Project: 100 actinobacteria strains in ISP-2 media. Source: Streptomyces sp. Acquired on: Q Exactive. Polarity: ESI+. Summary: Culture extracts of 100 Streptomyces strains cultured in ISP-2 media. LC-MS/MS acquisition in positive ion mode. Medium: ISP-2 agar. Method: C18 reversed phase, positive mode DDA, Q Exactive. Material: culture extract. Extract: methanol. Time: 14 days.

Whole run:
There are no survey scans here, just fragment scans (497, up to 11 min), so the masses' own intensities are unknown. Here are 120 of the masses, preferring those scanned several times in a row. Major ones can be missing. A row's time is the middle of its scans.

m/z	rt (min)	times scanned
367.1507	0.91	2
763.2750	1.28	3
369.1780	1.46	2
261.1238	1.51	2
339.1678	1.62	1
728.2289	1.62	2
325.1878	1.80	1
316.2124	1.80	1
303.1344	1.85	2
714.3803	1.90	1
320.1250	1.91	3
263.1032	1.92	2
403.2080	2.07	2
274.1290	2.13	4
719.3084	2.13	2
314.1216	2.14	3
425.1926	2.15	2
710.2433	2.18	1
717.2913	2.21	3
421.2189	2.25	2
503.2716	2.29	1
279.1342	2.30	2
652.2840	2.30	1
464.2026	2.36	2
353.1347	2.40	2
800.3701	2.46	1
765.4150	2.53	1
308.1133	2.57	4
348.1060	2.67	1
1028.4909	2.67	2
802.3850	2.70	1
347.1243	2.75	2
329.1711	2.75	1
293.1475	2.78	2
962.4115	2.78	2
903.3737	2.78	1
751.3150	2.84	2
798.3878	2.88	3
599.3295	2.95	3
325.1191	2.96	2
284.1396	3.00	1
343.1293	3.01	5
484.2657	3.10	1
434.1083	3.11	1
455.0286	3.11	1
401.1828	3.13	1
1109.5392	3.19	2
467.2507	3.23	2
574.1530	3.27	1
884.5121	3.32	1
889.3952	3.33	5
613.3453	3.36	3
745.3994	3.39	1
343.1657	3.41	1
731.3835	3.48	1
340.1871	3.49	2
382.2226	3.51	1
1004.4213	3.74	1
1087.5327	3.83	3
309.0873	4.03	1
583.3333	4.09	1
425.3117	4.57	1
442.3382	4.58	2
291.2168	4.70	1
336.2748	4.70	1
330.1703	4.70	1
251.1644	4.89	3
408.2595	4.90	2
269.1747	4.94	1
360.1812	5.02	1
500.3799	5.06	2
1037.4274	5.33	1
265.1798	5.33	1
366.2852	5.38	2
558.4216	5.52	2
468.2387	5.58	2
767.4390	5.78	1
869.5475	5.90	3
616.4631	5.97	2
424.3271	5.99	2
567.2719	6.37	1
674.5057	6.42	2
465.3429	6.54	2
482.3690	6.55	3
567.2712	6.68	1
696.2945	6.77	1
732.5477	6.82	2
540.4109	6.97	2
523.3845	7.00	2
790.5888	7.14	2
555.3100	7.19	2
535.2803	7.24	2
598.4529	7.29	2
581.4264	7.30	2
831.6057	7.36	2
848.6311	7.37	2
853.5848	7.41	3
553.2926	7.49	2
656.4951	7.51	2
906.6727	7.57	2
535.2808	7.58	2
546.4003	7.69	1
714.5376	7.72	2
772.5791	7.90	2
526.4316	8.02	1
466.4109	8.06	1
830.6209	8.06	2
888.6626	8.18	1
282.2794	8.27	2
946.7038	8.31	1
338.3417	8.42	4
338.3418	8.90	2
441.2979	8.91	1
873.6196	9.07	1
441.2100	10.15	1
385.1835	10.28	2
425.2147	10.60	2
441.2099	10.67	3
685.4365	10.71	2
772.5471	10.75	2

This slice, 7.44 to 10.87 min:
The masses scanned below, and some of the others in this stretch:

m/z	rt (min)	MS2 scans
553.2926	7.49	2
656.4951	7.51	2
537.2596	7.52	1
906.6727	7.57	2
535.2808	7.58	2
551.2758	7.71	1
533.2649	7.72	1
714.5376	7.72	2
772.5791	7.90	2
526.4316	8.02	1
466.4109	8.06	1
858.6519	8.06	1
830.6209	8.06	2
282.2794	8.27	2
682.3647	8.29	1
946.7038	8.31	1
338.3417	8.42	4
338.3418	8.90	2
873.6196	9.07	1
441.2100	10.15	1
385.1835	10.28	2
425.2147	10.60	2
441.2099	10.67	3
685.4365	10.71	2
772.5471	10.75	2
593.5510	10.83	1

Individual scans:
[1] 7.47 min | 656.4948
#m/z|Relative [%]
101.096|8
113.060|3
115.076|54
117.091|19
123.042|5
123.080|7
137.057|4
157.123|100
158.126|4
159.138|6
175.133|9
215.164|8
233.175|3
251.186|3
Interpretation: Likely formula C33H66O11 ([M+NH4]+, ion C33H70NO11+). Confidence 0.80.
Structure candidates for C33H66O11 [M+NH4]+, most likely first: C=CCOCC(C)OCC(C)OCC(C)OCC(C)OCC(C)OCC(C)OCC(C)OCC(C)OCC(C)OCC(C)O (in silico): 9%; C=CCOC(C)COC(C)COC(C)COC(C)COC(C)COC(C)COC(C)COC(C)COC(C)COC(C)CO (in silico): 6%; C=CCOCCCOCCCOCCCOCCCOCCCOCCCOCCCOCCCOCCCOCC(C)O: 5%; CCC(C)(C)C(=O)OCC(C)OCC(C)OCC(C)OCC(C)OCC(C)OCC(C)OCC(C)OCC(C)OCC(C)O: 3%; none of these: 77%
Assigned peaks: 215.164: C12H23O3+; 175.133: C9H19O3+; 159.138: C9H19O2+; 157.123: C9H17O2+; 123.080: C8H11O+; 117.091: C6H13O2+; 115.076: C6H11O2+; 101.096: C6H13O+

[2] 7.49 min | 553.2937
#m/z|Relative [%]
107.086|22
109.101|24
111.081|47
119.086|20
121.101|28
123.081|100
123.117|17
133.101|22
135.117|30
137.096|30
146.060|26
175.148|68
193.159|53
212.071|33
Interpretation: [M+H]+ of C31H40N2O7; a weak lead is Manumycin D, CCCCC(C)C=C(C)C=C(C)C(=O)NC1=CC(O)(C=CC=CC=CC(=O)NC2=C(O)CCC2=O)C(O)CC1=O or something close to it. Confidence 0.50.
Structure candidates for C31H40N2O7 [M+H]+, most likely first: Manumycin D, CCCCC(C)C=C(C)C=C(C)C(=O)NC1=CC(O)(C=CC=CC=CC(=O)NC2=C(O)CCC2=O)C(O)CC1=O: 29%; none of these: 71%
Assigned peaks: 212.071: C13H10NO2+; 193.159: C13H21O+; 175.148: C13H19+; 146.060: C9H8NO+; 137.096: C9H13O+; 135.117: C10H15+; 133.101: C10H13+; 123.117: C9H15+; 123.081: C8H11O+; 121.101: C9H13+; 119.086: C9H11+; 111.081: C7H11O+; 109.101: C8H13+; 107.086: C8H11+

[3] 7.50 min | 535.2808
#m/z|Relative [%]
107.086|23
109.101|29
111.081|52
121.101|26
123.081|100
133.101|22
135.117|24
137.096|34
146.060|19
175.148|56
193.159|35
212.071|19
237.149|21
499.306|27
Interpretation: Best ion formula, uncertain: C31H39N2O6+. This ion alone may not settle the call. Confidence 0.74.
Assigned peaks: 237.149: C14H21O3+; 212.071: C13H10NO2+; 193.159: C13H21O+; 175.148: C13H19+; 146.060: C9H8NO+; 137.096: C9H13O+; 135.117: C10H15+; 133.101: C10H13+; 123.081: C8H11O+; 121.101: C9H13+; 111.081: C7H11O+; 109.101: C8H13+; 107.086: C8H11+

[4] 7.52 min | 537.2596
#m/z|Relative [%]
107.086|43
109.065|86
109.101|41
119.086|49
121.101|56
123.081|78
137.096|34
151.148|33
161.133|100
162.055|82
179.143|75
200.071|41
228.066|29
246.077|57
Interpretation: Likely formula C30H36N2O7 ([M+H]+, ion C30H37N2O7+). Confidence 0.74.
Structure candidates for C30H36N2O7 [M+H]+, most likely first: Manumycin C, CCCCC(C)C=C(C)C=CC(=O)NC1=CC(O)(C=CC=CC=CC(=O)NC2=C(O)CCC2=O)C2OC2C1=O: 38%; none of these: 62%
Assigned peaks: 246.077: C13H12NO4+; 228.066: C13H10NO3+; 200.071: C12H10NO2+; 179.143: C12H19O+; 162.055: C9H8NO2+; 161.133: C12H17+; 151.148: C11H19+; 137.096: C9H13O+; 123.081: C8H11O+; 121.101: C9H13+; 119.086: C9H11+; 109.101: C8H13+; 109.065: C7H9O+; 107.086: C8H11+

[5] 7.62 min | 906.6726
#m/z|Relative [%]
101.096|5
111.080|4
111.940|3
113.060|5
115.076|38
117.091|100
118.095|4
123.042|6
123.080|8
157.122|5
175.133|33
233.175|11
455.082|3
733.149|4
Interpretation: Likely CC(O)COC(C)COC(C)COC(C)COC(C)COC(C)COC(C)COC(C)COC(C)COC(C)COC(C)COC(C)COC(C)COC(C)COC(C)CO (C45H92O16, [M+NH4]+). Confidence 0.74.
Structure candidates for C45H92O16 [M+NH4]+, most likely first: CC(O)COC(C)COC(C)COC(C)COC(C)COC(C)COC(C)COC(C)COC(C)COC(C)COC(C)COC(C)COC(C)COC(C)COC(C)CO: 74%; none of these: 26%
Assigned peaks: 233.175: C12H25O4+; 175.133: C9H19O3+; 157.122: C9H17O2+; 123.080: C8H11O+; 117.091: C6H13O2+; 115.076: C6H11O2+; 113.060: C6H9O2+; 111.080: C7H11O+; 101.096: C6H13O+

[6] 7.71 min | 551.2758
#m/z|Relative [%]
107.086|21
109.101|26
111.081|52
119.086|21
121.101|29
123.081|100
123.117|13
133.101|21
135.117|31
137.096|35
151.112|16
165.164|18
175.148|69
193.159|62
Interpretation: [M+H]+ of C31H38N2O7; best candidate, uncertain: Manumycin A, CCCCC(C)C=C(C)C=C(C)C(=O)NC1=CC(O)(C=CC=CC=CC(=O)NC2=C(O)CCC2=O)C2OC2C1=O. Confidence 0.65.
Structure candidates for C31H38N2O7 [M+H]+, most likely first: Manumycin A, CCCCC(C)C=C(C)C=C(C)C(=O)NC1=CC(O)(C=CC=CC=CC(=O)NC2=C(O)CCC2=O)C2OC2C1=O: 65%; none of these: 35%
Assigned peaks: 193.159: C13H21O+; 175.148: C13H19+; 165.164: C12H21+; 151.112: C10H15O+; 137.096: C9H13O+; 135.117: C10H15+; 133.101: C10H13+; 123.117: C9H15+; 123.081: C8H11O+; 121.101: C9H13+; 119.086: C9H11+; 111.081: C7H11O+; 109.101: C8H13+; 107.086: C8H11+

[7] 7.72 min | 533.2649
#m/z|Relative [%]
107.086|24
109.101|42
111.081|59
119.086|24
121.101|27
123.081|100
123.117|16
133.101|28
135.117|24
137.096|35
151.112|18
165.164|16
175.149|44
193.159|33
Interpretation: Elutes with scan 6, and together they fit one molecule, C31H38N2O7, as [M+H]+ there and [M+H-H2O]+ here. So this ion is probably C31H37N2O6+.
Assigned peaks: 193.159: C13H21O+; 175.149: C13H19+; 165.164: C12H21+; 151.112: C10H15O+; 137.096: C9H13O+; 135.117: C10H15+; 133.101: C10H13+; 123.117: C9H15+; 123.081: C8H11O+; 121.101: C9H13+; 119.086: C9H11+; 111.081: C7H11O+; 109.101: C8H13+; 107.086: C8H11+

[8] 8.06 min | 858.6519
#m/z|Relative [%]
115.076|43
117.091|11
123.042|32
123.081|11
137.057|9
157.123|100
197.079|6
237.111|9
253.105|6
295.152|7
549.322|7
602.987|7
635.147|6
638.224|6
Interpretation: Small ions: 157.123 C9H17O2+, 123.081 C8H11O+, 117.091 C6H13O2+, 115.076 C6H11O2+. No confident formula. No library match.

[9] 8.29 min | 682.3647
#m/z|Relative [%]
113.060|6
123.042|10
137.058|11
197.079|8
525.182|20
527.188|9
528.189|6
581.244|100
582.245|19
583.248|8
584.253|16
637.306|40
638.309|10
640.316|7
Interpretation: Formula C37H44FN9O3 ([M+H]+), rings plus double bonds: 20. No structure assigned.
Assigned peaks: 640.316: C34H39FN9O3+ (C3H6 lost); 637.306: C35H38FN8O3+ (C2H7N lost); 584.253: C30H31FN9O3+ (C7H14 lost); 581.244: C31H30FN8O3+ (C6H15N lost); 528.189: C26H23FN9O3+ (C11H22 lost); 525.182: C27H22FN8O3+ (C10H23N lost); 113.060: C6H9O2+

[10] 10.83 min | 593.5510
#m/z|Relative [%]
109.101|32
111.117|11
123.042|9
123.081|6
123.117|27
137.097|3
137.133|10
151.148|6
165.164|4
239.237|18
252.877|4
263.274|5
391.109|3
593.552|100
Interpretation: The ion is C38H73O4+. Confidence 0.99.
Assigned peaks: 593.552: C38H73O4+ (precursor); 263.274: C19H35+; 239.237: C16H31O+; 165.164: C12H21+; 151.148: C11H19+; 137.133: C10H17+; 137.097: C9H13O+; 123.117: C9H15+; 123.081: C8H11O+; 111.117: C8H15+; 109.101: C8H13+

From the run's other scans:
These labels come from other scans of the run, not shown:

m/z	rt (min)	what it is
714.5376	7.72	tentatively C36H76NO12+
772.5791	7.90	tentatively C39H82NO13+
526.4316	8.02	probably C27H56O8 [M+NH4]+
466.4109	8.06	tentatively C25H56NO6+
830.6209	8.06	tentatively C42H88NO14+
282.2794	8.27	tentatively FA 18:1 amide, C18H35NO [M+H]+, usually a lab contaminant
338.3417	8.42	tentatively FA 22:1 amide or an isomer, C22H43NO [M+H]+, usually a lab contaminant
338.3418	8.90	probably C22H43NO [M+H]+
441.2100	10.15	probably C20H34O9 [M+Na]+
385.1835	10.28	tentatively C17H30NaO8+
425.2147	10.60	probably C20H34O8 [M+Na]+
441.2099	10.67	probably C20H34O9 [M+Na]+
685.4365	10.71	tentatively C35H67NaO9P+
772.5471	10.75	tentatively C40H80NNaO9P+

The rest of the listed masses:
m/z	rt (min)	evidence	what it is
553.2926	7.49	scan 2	tentatively Manumycin D or an isomer, C31H40N2O7 [M+H]+
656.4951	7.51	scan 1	probably C33H66O11 [M+NH4]+
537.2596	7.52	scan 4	probably C30H36N2O7 [M+H]+
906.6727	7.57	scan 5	likely CC(O)COC(C)COC(C)COC(C)COC(C)COC(C)COC(C)COC(C)COC(C)COC(C)COC(C)COC(C)COC(C)COC(C)COC(C)CO, C45H92O16 [M+NH4]+, usually a lab contaminant
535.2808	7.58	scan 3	tentatively C31H39N2O6+
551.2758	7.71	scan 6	tentatively Manumycin A, C31H38N2O7 [M+H]+
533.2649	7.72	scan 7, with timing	probably [M+H-H2O]+ of the molecule that gives 551.2758 (tentatively Manumycin A)
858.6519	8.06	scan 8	not assigned
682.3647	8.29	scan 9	probably C37H44FN9O3 [M+H]+
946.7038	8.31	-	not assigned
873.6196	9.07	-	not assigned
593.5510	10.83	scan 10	C38H73O4+

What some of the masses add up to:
- At 7.71 min, 2 masses probably come from one molecule, tentatively Manumycin A (C31H38N2O7): 551.2758 [M+H]+ and 533.2649 [M+H-H2O]+.